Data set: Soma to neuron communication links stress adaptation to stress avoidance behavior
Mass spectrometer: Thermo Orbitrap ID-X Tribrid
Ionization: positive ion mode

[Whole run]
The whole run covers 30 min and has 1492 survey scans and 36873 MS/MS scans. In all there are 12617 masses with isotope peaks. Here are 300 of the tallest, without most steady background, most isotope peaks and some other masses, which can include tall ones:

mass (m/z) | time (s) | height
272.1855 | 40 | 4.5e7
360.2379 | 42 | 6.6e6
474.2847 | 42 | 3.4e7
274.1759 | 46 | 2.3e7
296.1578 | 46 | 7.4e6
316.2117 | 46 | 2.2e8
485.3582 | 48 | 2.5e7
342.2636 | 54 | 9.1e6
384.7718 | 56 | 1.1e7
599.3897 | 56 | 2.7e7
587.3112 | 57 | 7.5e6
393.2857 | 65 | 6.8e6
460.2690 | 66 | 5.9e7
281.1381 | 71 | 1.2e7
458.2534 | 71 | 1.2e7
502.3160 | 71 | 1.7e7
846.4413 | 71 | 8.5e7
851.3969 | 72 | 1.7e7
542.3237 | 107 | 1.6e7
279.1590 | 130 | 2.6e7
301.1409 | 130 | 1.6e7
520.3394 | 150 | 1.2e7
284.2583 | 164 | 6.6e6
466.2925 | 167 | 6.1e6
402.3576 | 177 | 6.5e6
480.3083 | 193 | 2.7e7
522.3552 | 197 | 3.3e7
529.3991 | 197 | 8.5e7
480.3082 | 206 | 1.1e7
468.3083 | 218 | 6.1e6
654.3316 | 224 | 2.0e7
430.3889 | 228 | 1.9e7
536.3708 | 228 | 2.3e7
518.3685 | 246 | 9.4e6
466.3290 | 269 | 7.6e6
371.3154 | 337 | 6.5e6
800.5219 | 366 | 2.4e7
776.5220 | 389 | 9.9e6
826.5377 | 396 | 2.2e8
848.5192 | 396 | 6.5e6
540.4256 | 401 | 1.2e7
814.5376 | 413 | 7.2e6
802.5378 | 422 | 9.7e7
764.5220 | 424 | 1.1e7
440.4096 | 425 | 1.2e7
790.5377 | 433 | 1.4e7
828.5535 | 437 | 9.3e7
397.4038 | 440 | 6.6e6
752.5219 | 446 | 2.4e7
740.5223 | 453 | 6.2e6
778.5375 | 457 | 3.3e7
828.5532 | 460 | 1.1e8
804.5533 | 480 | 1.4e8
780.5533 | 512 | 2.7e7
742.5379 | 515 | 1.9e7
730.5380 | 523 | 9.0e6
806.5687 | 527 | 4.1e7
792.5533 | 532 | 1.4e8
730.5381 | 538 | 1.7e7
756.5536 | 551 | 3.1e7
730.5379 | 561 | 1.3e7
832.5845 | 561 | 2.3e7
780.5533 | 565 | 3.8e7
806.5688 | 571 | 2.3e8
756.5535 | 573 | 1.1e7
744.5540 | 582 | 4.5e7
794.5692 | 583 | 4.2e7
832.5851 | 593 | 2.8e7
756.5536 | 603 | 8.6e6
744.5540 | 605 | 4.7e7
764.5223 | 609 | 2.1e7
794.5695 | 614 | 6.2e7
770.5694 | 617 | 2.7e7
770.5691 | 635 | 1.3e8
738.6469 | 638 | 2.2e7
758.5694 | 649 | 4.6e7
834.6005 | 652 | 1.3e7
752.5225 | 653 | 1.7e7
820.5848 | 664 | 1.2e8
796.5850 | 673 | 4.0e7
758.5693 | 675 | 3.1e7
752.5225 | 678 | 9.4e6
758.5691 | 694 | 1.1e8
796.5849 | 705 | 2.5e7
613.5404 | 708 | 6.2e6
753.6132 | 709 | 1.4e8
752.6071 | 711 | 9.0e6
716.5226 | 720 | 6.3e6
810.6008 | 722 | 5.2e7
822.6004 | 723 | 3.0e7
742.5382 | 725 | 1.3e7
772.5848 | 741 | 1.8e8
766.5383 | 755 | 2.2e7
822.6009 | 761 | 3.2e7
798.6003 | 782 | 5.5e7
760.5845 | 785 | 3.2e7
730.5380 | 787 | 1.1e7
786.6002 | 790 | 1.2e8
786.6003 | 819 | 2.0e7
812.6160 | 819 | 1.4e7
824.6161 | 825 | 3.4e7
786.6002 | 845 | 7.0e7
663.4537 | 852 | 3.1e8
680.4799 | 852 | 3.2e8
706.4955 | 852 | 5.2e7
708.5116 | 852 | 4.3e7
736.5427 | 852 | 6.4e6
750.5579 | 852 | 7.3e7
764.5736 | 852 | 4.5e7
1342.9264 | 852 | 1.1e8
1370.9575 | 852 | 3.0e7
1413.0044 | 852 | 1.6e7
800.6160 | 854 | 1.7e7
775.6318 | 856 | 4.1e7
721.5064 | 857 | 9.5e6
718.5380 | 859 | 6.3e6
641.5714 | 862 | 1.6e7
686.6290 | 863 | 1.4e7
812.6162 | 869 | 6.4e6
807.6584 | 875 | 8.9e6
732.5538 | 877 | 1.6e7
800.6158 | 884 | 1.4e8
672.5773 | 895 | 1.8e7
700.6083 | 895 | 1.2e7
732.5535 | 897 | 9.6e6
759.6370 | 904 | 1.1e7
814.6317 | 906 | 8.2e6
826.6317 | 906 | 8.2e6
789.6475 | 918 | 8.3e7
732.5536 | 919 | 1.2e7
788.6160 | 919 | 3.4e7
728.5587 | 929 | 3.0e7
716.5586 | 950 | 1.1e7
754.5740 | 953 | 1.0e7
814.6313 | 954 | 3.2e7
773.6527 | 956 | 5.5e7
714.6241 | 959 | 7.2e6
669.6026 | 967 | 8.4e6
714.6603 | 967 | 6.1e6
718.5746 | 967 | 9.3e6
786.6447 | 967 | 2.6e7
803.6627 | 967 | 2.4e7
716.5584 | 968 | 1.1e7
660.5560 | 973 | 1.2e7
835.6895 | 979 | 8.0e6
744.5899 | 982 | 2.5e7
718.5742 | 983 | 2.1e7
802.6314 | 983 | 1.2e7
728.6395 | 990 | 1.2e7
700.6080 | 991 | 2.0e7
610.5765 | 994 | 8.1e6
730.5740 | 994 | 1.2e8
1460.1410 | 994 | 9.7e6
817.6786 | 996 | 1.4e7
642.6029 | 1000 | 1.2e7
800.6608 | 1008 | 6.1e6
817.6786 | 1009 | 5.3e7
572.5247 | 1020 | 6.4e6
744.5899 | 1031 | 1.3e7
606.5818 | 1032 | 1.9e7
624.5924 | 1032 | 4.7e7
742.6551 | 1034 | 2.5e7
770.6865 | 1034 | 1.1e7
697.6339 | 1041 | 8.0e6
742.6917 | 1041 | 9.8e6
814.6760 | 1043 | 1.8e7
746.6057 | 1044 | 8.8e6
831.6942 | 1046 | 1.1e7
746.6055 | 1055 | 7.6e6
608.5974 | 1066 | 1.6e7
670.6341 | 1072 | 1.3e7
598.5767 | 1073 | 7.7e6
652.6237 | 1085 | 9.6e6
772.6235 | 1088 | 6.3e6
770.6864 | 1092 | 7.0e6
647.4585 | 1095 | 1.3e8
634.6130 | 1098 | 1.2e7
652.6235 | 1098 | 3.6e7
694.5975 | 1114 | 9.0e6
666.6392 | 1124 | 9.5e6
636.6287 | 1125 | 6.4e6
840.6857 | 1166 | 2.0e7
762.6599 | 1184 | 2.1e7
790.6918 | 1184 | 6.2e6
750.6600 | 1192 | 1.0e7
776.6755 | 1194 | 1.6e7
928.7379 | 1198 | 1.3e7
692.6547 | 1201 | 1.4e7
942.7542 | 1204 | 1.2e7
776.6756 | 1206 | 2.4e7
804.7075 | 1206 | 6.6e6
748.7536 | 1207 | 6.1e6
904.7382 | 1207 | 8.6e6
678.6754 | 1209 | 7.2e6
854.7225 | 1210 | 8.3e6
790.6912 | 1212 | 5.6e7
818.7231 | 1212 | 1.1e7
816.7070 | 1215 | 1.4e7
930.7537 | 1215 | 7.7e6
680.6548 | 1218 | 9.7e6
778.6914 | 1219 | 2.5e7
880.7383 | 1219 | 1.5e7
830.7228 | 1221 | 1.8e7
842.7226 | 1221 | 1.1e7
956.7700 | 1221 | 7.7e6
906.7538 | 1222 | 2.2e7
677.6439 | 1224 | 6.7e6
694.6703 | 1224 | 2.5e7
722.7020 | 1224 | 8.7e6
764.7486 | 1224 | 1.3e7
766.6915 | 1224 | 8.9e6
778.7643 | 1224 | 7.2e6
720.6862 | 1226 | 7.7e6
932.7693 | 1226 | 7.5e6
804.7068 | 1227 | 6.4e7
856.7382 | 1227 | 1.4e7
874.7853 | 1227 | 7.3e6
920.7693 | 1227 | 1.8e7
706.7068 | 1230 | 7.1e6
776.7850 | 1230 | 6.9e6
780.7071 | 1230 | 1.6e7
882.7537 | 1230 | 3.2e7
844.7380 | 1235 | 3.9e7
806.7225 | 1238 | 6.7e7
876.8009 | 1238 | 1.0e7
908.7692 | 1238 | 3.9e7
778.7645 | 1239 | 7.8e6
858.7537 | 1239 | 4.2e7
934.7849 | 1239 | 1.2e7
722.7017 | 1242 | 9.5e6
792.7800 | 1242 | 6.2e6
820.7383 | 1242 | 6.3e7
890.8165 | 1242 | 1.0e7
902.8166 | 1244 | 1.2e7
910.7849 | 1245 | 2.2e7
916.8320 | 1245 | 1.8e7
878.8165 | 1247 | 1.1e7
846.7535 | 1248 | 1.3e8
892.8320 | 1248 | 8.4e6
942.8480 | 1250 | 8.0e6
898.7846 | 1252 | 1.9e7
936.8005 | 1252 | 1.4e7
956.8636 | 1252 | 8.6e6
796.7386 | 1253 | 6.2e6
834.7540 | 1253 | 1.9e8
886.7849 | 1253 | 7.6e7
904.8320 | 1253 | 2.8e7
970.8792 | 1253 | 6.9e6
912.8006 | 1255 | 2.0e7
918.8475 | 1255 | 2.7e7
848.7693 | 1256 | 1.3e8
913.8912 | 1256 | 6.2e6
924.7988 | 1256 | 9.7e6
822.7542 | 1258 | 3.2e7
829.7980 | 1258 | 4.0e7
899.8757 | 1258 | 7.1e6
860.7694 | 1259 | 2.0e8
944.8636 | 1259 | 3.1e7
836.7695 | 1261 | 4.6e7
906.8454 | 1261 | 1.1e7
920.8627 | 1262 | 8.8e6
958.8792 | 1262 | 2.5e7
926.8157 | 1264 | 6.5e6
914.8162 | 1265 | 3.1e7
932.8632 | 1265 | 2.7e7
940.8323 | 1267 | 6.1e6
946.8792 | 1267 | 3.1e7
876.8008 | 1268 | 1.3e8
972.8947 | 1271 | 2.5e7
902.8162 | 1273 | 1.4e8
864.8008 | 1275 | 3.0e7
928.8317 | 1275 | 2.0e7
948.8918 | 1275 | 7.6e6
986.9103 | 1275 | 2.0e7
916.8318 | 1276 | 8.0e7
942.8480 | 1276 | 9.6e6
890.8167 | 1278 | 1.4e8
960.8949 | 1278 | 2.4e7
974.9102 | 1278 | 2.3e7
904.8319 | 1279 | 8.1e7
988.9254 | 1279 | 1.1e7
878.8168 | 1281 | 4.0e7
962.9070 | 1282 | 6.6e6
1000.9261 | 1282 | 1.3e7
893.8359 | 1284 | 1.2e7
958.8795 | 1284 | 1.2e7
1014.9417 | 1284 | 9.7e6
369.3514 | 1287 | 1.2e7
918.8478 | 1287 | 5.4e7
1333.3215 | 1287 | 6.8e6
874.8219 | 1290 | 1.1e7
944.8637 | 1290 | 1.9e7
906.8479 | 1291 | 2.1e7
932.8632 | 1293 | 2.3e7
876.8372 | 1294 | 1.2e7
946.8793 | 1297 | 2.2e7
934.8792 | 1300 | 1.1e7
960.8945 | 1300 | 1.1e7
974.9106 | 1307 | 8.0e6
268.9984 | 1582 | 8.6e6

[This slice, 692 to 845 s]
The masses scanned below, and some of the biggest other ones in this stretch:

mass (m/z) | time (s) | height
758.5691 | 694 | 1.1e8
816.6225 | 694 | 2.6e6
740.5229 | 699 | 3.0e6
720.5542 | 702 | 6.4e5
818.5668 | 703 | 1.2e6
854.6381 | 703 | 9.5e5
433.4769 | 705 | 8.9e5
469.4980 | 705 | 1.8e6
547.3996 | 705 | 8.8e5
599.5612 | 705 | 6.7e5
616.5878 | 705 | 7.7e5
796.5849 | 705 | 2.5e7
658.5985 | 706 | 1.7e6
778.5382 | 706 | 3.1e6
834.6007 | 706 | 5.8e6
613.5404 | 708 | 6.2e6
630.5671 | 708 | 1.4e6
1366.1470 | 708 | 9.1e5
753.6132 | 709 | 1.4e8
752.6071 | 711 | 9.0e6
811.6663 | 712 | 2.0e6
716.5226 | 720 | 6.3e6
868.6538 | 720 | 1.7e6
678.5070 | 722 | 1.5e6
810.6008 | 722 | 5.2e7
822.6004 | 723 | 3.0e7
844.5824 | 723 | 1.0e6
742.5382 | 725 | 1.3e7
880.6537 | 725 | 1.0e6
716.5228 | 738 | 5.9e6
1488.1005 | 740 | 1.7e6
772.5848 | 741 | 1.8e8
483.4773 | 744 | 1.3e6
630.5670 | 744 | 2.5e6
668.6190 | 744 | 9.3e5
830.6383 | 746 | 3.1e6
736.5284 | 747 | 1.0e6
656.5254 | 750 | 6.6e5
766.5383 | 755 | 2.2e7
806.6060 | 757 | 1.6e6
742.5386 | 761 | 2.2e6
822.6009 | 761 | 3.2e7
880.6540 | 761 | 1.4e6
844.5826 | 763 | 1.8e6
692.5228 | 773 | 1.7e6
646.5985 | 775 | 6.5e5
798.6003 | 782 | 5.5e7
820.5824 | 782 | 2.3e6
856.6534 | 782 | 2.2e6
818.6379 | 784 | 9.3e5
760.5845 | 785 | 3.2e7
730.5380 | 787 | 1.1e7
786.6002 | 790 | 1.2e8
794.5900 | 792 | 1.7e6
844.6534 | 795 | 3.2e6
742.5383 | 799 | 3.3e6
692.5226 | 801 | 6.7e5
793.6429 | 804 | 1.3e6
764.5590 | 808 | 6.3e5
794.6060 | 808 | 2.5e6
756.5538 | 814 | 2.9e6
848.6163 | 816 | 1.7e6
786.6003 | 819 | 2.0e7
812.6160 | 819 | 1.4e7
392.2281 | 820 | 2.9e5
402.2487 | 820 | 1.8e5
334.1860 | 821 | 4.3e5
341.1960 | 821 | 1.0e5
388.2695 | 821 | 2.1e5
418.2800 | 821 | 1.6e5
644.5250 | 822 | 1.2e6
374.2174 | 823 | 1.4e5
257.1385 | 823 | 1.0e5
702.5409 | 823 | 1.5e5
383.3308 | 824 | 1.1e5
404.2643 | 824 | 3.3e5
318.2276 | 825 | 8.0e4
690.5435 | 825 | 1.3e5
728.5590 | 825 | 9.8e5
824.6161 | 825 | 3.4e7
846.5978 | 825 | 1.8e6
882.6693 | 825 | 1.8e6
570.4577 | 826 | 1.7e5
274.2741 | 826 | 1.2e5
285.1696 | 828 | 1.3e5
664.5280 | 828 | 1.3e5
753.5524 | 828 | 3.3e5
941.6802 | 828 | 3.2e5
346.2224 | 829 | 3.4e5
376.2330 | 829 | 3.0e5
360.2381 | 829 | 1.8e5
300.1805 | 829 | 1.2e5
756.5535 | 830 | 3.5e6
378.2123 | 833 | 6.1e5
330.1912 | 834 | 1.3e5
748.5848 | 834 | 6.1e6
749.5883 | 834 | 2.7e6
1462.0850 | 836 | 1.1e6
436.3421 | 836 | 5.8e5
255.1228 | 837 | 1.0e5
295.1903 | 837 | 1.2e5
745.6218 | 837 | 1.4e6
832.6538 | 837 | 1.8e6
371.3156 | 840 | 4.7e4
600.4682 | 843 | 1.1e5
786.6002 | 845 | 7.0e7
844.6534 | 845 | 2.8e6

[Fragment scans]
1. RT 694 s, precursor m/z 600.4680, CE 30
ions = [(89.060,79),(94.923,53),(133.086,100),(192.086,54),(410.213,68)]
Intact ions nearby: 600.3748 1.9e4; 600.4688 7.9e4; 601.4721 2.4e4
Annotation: Ion formula C30H66NO10+; adduct and structure open. Confidence 0.95.
Fragment ions:
- 89.060 C4H9O2+
- 133.086 C6H13O3+
- 192.086 C7H14NO5+

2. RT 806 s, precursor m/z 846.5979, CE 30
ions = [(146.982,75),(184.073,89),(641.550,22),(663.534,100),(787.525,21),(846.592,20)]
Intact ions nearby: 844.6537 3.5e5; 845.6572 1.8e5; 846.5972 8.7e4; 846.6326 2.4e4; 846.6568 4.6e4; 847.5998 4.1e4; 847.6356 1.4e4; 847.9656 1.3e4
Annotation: Tentative composition C47H86NNaO8P+.
Fragment ions:
- 146.982 C2H5NaO4P+
- 641.550 C42H73O4+
- 663.534 C44H71O4+
- 787.525 C44H77NaO8P+ (C3H9N lost)
- 846.592 precursor

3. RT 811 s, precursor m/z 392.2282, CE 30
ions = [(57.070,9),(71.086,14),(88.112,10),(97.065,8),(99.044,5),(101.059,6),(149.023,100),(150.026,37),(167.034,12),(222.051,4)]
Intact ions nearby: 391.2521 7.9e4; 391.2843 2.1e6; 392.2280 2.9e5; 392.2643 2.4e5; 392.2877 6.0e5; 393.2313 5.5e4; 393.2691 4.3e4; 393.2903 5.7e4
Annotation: Tentative composition C18H34NO8+. Another ion of the same compound would help confirm this. Confidence 0.59. The spectrum may be mixed.
Fragment ions:
- 57.070 C4H9+
- 71.086 C5H11+
- 88.112 C5H14N+
- 97.065 C6H9O+
- 99.044 C5H7O2+
- 101.059 C5H9O2+
- 149.023 C8H5O3+
- 167.034 C8H7O4+

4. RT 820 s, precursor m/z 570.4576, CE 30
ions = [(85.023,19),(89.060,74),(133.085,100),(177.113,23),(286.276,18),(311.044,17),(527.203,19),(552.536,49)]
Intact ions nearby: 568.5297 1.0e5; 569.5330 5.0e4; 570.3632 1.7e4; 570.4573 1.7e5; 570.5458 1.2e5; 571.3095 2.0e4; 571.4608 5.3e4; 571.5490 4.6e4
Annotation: Likely formula C29H60O9 ([M+NH4]+, ion C29H64NO9+). This scan alone may not settle the call. Confidence 0.81.
Fragment ions:
- 89.060 C4H9O2+
- 133.085 C6H13O3+

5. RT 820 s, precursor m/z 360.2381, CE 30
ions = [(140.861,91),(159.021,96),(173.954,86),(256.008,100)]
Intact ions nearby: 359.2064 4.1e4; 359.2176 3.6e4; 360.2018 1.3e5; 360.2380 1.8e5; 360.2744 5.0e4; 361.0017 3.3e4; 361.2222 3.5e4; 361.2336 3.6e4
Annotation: Tentative composition C18H34NO6+. This scan alone may not settle the call. Some main peaks are unassigned, so the spectrum may be mixed. The spectrum may be mixed.

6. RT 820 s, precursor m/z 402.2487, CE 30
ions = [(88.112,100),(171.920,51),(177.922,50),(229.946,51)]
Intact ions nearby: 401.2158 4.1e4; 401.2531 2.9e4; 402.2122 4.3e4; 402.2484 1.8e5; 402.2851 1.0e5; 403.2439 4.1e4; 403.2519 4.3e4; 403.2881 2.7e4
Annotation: Tentative composition C20H36NO7+. Another ion of the same compound would help confirm this. Some main peaks are unassigned, so the spectrum may be mixed.

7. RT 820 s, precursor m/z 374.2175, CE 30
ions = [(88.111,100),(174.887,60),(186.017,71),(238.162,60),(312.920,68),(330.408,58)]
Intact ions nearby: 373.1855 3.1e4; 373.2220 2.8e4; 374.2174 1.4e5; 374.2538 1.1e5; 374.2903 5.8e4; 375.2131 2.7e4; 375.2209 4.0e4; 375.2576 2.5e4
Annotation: Tentative composition C18H32NO7+. This scan alone may not settle the call. Some main peaks are unassigned, so the spectrum may be mixed. The spectrum may be mixed.

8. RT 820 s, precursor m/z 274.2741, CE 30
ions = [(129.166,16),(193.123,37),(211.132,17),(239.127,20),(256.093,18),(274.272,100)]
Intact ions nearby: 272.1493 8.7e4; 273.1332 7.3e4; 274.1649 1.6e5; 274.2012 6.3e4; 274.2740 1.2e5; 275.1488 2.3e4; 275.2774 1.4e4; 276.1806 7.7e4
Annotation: Tentative composition C16H36NO2+. Some main peaks are unassigned, so the spectrum may be mixed. The spectrum may be mixed.

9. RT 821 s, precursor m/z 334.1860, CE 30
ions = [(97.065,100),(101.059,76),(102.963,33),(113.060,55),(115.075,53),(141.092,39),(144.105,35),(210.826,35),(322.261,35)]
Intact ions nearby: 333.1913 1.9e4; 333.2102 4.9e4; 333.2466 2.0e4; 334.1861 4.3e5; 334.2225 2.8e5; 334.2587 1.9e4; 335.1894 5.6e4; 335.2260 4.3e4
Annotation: Tentative composition C15H28NO7+. This scan alone may not settle the call. Confidence 0.88.
Fragment ions:
- 97.065 C6H9O+
- 101.059 C5H9O2+
- 113.060 C6H9O2+
- 115.075 C6H11O2+

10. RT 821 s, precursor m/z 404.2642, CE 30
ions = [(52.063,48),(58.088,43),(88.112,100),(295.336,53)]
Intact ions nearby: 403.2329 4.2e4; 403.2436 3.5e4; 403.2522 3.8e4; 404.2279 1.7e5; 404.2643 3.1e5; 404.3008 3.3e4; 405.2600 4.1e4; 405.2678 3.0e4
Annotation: Tentative composition C20H38NO7+. This scan alone may not settle the call. Some main peaks are unassigned, so the spectrum may be mixed.

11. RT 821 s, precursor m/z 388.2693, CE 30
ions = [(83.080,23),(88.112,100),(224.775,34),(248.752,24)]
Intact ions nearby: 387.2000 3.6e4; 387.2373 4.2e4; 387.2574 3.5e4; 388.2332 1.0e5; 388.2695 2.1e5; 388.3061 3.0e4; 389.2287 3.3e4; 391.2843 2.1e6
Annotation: Tentative composition C20H38NO6+. Confidence 0.60.
Possible structures for C20H34O6 [M+NH4]+ (probability):
- TXB2, CCCCCC(O)C=CC1OC(O)CC(O)C1CC=CCCCC(=O)O (0.14)
- something else (0.86)
Fragment ions:
- 88.112 C5H14N+

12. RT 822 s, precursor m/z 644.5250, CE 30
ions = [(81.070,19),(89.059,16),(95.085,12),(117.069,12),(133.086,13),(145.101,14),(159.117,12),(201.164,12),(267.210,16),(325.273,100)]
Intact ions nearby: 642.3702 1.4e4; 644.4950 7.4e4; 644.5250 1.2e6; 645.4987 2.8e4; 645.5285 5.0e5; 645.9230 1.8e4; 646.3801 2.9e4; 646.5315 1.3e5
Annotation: Likely formula C40H66O5 ([M+NH4]+, ion C40H70NO5+). Confidence 0.98.
Fragment ions:
- 81.070 C6H9+
- 95.085 C7H11+
- 117.069 C9H9+
- 145.101 C11H13+
- 159.117 C12H15+
- 201.164 C15H21+
- 267.210 C20H27+
- 325.273 C20H37O3+

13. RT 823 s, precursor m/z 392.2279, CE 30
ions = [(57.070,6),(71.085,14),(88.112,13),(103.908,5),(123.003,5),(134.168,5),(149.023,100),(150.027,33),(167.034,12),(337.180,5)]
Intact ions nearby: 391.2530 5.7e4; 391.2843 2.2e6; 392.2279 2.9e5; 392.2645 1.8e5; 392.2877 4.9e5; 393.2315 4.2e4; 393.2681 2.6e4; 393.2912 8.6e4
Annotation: Tentative composition C18H34NO8+. Another ion of the same compound would help confirm this. Confidence 0.72. The spectrum may be mixed.
Fragment ions:
- 57.070 C4H9+
- 71.085 C5H11+
- 88.112 C5H14N+
- 149.023 C8H5O3+
- 167.034 C8H7O4+

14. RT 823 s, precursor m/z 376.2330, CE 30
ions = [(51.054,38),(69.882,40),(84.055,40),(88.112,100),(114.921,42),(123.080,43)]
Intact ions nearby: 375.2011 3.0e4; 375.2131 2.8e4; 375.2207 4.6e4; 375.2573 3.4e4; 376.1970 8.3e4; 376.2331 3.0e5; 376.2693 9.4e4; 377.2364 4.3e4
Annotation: Tentative composition C18H34NO7+. This scan alone may not settle the call. Some main peaks are unassigned, so the spectrum may be mixed.

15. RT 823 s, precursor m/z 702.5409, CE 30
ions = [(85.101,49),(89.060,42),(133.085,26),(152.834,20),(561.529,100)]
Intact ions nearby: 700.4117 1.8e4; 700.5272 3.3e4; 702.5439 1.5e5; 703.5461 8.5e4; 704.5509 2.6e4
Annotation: Tentative composition C39H77NO7P+.

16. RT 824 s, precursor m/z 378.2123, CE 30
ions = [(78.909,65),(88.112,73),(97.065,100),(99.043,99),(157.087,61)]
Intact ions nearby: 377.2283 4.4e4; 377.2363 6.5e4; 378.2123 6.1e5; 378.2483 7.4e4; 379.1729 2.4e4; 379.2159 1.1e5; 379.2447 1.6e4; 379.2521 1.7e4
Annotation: Ion formula C17H32NO8+; adduct and structure open. This scan alone may not settle the call. Confidence 0.96.
Fragment ions:
- 97.065 C6H9O+
- 99.043 C5H7O2+

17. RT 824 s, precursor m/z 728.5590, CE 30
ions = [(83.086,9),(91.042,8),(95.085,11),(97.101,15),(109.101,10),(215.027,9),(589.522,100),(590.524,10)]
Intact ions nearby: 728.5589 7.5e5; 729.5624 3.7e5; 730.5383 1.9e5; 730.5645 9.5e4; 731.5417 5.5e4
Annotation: Tentative composition C41H79NO7P+.

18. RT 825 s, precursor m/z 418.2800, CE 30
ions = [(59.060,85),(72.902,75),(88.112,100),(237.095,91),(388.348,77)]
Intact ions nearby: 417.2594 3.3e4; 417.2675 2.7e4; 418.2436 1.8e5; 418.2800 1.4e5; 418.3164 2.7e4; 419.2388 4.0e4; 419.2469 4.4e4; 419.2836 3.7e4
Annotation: Tentative composition C21H40NO7+. This scan alone may not settle the call. Some main peaks are unassigned, so the spectrum may be mixed. The spectrum may be mixed.

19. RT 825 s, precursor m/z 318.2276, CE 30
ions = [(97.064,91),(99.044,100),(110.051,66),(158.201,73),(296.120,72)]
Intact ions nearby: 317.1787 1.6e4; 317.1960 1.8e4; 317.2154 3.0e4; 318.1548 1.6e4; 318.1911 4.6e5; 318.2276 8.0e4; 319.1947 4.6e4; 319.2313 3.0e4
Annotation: Tentative composition C16H32NO5+. This scan alone may not settle the call. Some main peaks are unassigned, so the spectrum may be mixed. The spectrum may be mixed.

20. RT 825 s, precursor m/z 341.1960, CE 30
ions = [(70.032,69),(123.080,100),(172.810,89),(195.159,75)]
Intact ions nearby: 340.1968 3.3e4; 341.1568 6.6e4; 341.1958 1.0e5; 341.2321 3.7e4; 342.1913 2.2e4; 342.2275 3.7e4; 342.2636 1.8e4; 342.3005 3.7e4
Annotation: Tentative composition C18H29O6+. This scan alone may not settle the call.

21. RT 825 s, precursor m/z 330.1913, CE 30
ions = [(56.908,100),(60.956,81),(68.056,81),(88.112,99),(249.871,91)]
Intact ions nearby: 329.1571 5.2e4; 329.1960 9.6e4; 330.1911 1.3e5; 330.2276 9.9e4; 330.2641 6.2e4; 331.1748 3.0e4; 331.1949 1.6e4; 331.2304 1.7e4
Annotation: Tentative composition C16H28NO6+. This scan alone may not settle the call. Some main peaks are unassigned, so the spectrum may be mixed. The spectrum may be mixed.

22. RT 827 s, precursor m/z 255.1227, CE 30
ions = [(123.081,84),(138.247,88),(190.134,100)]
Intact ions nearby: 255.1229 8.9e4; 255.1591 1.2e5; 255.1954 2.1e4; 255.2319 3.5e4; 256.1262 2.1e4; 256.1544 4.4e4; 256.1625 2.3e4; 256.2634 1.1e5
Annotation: Tentative composition C13H19O5+. This scan alone may not settle the call. The spectrum may be mixed.

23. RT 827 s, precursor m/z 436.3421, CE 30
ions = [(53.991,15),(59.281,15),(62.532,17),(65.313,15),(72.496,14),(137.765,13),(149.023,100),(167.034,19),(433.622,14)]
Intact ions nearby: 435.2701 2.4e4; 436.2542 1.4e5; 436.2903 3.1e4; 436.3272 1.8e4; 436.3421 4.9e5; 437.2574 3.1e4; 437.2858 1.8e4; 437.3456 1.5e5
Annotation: Tentative composition C26H46NO4+. Confidence 0.90. Likely class: Benzene and substituted derivatives.
Possible structures for C26H42O4 [M+NH4]+ (probability):
- Dinonyl phthalate, CCCCCCCCCOC(=O)c1ccccc1C(=O)OCCCCCCCCC (0.29)
- 2-octadecoxycarbonylbenzoic acid, CCCCCCCCCCCCCCCCCCOC(=O)c1ccccc1C(=O)O (0.06)
- Octyl decyl phthalate, CCCCCCCCCCOC(=O)c1ccccc1C(=O)OCCCCCCCC (0.05)
- 2-(16-methylheptadecan-7-yloxycarbonyl)benzoic acid, CCCCCCC(CCCCCCCCC(C)C)OC(=O)c1ccccc1C(=O)O (0.03)
- something else (0.57)
Fragment ions:
- 149.023 C8H5O3+
- 167.034 C8H7O4+

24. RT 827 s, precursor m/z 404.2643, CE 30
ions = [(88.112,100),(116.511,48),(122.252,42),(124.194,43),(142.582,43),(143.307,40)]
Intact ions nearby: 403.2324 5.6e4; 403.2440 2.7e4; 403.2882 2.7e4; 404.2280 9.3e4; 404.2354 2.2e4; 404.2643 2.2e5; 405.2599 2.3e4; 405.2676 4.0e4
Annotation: Tentative composition C20H38NO7+. This scan alone may not settle the call. Some main peaks are unassigned, so the spectrum may be mixed.

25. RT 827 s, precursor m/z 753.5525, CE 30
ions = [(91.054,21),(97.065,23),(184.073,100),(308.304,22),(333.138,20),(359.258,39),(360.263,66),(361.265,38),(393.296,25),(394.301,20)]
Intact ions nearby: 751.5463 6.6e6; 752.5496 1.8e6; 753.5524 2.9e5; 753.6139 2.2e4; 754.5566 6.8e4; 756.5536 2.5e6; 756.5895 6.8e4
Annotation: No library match. No confident formula. Low-mass fragments fit 97.065 C6H9O+, 91.054 C7H7+. Commonly read as 91.054 (benzyl or tropylium), though other structures fit.

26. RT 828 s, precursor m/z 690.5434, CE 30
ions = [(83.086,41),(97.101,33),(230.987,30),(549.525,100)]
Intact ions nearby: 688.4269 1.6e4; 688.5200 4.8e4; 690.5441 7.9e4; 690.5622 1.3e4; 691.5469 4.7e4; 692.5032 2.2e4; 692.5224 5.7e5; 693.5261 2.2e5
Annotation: Ion formula C38H77NO7P+; adduct and structure open.

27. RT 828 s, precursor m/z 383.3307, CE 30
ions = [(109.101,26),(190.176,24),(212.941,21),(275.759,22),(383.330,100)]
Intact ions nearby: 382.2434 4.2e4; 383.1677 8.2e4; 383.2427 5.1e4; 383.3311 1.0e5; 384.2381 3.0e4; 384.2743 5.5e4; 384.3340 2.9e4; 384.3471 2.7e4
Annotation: Tentative composition C27H43O+. The spectrum may be mixed.

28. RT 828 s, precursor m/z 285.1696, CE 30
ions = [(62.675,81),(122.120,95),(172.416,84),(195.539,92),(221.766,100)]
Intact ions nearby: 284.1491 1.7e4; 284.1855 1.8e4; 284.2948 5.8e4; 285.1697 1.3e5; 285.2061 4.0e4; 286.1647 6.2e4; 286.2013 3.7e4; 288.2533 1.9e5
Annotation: Tentative composition C15H25O5+. Another ion of the same compound would help confirm this. Some main peaks are unassigned, so the spectrum may be mixed.

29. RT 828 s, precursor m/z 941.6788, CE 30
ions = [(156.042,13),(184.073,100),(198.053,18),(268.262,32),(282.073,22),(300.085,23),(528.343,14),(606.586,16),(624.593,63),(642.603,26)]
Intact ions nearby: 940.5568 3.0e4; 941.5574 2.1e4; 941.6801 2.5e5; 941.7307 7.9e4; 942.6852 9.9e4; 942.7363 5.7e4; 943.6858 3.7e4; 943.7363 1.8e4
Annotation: Likely formula C48H97N2O13P ([M+H]+, ion C48H98N2O13P+). Confidence 0.83.
Possible structures for C48H97N2O13P [M+H]+ (probability):
- PE-NMe-GlcCer 16:0(3OH,4OH,14Me)/22:0(2OH), CCCCCCCCCCCCCCCCCCCCC(O)C(=O)NC(COC1OC(COP(=O)(O)OCCNC)C(O)C(O)C1O)C(O)C(O)CCCCCCCCCCC(C)C (0.42)
- something else (0.58)
Fragment ions:
- 156.042 C3H11NO4P+
- 184.073 C5H15NO4P+
- 198.053 C5H13NO5P+
- 268.262 C17H34NO+
- 282.073 C9H17NO7P+
- 624.593 C39H78NO4+
- 642.603 C39H80NO5+

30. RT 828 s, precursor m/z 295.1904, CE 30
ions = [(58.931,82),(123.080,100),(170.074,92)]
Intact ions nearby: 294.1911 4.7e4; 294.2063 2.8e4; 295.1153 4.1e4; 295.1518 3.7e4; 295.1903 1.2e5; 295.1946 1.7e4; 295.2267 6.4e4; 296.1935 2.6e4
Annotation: Tentative composition C17H27O4+. The spectrum may be mixed.

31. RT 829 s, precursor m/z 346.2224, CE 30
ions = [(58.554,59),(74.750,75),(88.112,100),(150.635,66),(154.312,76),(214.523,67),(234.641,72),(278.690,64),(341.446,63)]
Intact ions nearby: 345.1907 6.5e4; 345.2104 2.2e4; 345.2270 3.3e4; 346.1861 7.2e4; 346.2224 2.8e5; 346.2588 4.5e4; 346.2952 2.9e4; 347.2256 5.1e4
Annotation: Tentative composition C17H32NO6+. This scan alone may not settle the call. Some main peaks are unassigned, so the spectrum may be mixed.

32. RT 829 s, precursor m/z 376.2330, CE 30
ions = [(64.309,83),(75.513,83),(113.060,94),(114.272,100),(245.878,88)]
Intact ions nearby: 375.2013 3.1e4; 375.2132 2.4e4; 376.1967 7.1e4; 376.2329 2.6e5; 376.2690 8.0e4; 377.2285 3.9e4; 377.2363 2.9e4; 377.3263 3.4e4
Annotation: Tentative composition C18H34NO7+. This scan alone may not settle the call. Some main peaks are unassigned, so the spectrum may be mixed.

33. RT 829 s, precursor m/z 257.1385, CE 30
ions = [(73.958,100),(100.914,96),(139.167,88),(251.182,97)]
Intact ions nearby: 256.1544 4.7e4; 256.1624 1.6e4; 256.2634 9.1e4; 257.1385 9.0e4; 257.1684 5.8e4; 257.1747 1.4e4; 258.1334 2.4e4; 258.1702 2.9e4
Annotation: Tentative composition C13H21O5+. Another ion of the same compound would help confirm this.

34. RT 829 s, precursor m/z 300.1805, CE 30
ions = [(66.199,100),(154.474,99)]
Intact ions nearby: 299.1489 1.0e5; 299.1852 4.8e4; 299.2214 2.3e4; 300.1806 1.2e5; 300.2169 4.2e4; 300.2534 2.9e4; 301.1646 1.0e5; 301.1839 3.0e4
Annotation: Ion formula C15H26NO5+; adduct and structure open. Another ion of the same compound would help confirm this. Some main peaks are unassigned, so the spectrum may be mixed.

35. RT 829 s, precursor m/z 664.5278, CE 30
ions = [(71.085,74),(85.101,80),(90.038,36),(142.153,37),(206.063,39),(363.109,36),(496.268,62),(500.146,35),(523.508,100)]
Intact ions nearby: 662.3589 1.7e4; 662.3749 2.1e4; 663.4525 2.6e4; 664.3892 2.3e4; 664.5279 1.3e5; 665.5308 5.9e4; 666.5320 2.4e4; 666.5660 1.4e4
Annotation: Ion formula C36H75NO7P+; adduct and structure open. This scan alone may not settle the call. Confidence 0.93.
Fragment ions:
- 71.085 C5H11+
- 85.101 C6H13+
- 523.508 C34H67O3+

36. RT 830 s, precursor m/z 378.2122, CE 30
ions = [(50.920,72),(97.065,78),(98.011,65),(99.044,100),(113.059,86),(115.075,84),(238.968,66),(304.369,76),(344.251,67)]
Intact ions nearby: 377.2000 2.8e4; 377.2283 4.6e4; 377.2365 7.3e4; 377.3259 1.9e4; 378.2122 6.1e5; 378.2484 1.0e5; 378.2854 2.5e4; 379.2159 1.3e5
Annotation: Likely formula C17H28O8 ([M+NH4]+, ion C17H32NO8+). This scan alone may not settle the call. Confidence 0.86.
Possible structures for C17H28O8 [M+NH4]+ (probability):
- C(OCC(COCC1CO1)(COCC1CO1)COCC1CO1)C1CO1 (0.34)
- CCC(=O)OCC(COC(=O)CC)(COC(=O)CC)COC(=O)CC (0.05)
- something else (0.61)
Fragment ions:
- 97.065 C6H9O+
- 99.044 C5H7O2+
- 113.059 C6H9O2+
- 115.075 C6H11O2+

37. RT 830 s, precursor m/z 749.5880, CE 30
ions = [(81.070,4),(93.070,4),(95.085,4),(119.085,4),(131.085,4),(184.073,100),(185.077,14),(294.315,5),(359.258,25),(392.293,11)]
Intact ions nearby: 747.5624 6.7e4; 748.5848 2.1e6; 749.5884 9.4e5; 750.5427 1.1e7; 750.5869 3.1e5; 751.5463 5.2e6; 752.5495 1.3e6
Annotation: Lipid PC 33:0 (C41H82NO8P, [M+H]+); chains and positions are not fixed. The selected precursor is its M+1 isotope peak. Confidence 0.92.

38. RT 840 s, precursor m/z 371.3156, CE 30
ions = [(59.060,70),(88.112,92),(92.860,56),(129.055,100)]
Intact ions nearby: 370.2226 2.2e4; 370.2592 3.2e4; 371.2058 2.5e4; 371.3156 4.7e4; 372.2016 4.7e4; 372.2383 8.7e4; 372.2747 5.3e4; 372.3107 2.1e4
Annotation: Tentative composition C22H43O4+. This spectrum alone may not be enough to confirm it. Some main peaks are unassigned, so the spectrum may be mixed. The spectrum may be mixed.

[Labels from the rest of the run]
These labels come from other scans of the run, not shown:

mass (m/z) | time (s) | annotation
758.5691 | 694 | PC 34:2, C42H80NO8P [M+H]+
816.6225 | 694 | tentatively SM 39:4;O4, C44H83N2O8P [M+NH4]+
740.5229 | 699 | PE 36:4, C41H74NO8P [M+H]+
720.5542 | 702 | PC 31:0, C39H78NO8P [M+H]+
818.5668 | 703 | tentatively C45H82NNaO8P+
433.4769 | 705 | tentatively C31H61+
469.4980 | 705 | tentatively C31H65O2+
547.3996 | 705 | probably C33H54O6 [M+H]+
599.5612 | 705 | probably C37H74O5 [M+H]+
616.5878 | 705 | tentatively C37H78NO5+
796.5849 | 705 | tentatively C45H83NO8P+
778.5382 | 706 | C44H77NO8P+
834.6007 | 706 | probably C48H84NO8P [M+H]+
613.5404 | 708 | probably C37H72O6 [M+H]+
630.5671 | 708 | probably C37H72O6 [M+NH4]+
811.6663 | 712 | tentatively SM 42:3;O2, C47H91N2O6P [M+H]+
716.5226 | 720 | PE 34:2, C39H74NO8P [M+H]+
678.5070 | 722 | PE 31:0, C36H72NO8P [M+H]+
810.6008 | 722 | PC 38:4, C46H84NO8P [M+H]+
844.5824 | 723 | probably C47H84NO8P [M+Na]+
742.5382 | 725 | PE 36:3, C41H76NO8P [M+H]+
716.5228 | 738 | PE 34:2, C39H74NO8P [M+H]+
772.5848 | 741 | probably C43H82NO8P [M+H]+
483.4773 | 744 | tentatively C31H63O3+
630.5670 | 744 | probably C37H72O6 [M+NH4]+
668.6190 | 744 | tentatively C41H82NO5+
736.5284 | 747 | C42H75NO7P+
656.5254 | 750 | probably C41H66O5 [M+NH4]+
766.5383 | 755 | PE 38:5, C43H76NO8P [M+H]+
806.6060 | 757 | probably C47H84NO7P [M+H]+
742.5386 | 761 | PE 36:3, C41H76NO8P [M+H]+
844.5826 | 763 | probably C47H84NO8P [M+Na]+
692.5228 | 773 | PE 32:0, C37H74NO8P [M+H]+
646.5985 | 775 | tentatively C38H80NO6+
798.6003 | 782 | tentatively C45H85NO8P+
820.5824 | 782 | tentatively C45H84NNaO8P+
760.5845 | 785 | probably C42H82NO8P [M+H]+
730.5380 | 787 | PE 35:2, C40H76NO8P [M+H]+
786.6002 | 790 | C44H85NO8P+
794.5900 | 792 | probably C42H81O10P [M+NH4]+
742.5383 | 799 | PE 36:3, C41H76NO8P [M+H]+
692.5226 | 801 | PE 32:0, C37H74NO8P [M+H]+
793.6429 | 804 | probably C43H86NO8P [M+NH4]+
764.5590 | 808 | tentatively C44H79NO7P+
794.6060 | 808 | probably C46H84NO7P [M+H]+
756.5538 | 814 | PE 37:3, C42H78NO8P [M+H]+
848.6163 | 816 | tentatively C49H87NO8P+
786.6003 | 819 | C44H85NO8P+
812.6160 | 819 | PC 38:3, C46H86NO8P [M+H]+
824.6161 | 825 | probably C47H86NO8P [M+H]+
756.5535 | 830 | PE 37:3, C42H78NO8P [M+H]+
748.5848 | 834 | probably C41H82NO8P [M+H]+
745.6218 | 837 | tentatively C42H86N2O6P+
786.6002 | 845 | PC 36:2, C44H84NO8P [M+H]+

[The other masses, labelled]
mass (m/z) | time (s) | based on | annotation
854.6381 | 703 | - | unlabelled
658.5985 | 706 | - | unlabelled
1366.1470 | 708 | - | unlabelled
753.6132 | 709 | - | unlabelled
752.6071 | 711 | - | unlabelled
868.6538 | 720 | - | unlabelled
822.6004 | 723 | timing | probably [M+H]+ of the molecule that gives 844.5824 (C47H84NO8P)
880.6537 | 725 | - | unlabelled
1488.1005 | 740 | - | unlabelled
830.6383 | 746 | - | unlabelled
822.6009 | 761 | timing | probably [M+H]+ of the molecule that gives 844.5826 (C47H84NO8P)
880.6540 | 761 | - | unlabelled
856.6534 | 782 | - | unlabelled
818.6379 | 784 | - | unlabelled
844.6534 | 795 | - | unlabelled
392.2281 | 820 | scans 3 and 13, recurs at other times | tentatively C18H34NO8+ (the spectrum may be mixed) (perhaps background, or a peak's tail)
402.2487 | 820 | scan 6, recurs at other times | tentatively C20H36NO7+ (the spectrum may be mixed) (perhaps background, or a peak's tail)
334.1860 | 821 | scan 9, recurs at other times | tentatively C15H28NO7+ (perhaps background, or a peak's tail)
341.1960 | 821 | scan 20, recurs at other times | tentatively C18H29O6+ (perhaps background, or a peak's tail)
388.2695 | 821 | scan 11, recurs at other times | tentatively C20H38NO6+ (perhaps background, or a peak's tail)
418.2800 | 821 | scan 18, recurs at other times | tentatively C21H40NO7+ (the spectrum may be mixed) (perhaps background, or a peak's tail)
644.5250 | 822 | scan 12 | probably C40H66O5 [M+NH4]+
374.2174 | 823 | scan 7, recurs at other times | tentatively C18H32NO7+ (the spectrum may be mixed) (perhaps background, or a peak's tail)
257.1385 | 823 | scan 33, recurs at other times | tentatively C13H21O5+ (perhaps background, or a peak's tail)
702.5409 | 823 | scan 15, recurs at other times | tentatively C39H77NO7P+ (perhaps background, or a peak's tail)
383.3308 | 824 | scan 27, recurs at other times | tentatively C27H43O+ (the spectrum may be mixed) (perhaps background, or a peak's tail)
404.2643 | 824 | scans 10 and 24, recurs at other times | tentatively C20H38NO7+ (the spectrum may be mixed) (perhaps background, or a peak's tail)
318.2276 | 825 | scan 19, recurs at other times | tentatively C16H32NO5+ (the spectrum may be mixed) (perhaps background, or a peak's tail)
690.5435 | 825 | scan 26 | probably C38H77NO7P+
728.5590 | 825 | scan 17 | tentatively C41H79NO7P+
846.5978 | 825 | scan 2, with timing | probably [M+Na]+ of the molecule that gives 824.6161 (C47H86NO8P)
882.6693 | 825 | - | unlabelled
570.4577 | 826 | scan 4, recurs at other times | probably C29H60O9 [M+NH4]+ (perhaps background, or a peak's tail)
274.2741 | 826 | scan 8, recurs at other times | tentatively C16H36NO2+ (the spectrum may be mixed) (perhaps background, or a peak's tail)
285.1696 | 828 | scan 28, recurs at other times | tentatively C15H25O5+ (the spectrum may be mixed) (perhaps background, or a peak's tail)
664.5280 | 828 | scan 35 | probably C36H75NO7P+
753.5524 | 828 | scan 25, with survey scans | probably an isotope peak of 750.5428
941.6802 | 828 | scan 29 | probably C48H97N2O13P [M+H]+
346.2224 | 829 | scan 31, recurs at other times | tentatively C17H32NO6+ (the spectrum may be mixed) (perhaps background, or a peak's tail)
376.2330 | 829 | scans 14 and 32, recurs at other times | tentatively C18H34NO7+ (the spectrum may be mixed) (perhaps background, or a peak's tail)
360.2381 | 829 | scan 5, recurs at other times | tentatively C18H34NO6+ (the spectrum may be mixed) (perhaps background, or a peak's tail)
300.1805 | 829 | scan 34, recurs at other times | probably C15H26NO5+ (the spectrum may be mixed) (perhaps background, or a peak's tail)
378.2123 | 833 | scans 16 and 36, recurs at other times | probably C17H28O8 [M+NH4]+ (perhaps background, or a peak's tail)
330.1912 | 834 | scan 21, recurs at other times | tentatively C16H28NO6+ (the spectrum may be mixed) (perhaps background, or a peak's tail)
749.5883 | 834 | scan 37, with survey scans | probably an isotope peak of 748.5848
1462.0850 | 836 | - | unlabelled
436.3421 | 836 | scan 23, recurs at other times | tentatively C26H46NO4+ (perhaps background, or a peak's tail)
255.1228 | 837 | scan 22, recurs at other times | tentatively C13H19O5+ (the spectrum may be mixed) (perhaps background, or a peak's tail)
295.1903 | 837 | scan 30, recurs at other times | tentatively C17H27O4+ (the spectrum may be mixed) (perhaps background, or a peak's tail)
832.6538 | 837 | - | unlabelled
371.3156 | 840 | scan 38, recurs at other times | tentatively C22H43O4+ (the spectrum may be mixed) (perhaps background, or a peak's tail)
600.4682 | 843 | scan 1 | C30H66NO10+
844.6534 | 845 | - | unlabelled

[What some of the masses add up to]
- At 723 s, 2 masses probably come from one molecule, C47H84NO8P: 844.5824 [M+Na]+ and 822.6004 [M+H]+.
- At 763 s, 2 masses probably come from one molecule, C47H84NO8P: 844.5826 [M+Na]+ and 822.6009 [M+H]+.
- At 825 s, 2 masses probably come from one molecule, C47H86NO8P: 824.6161 [M+H]+ and 846.5978 [M+Na]+.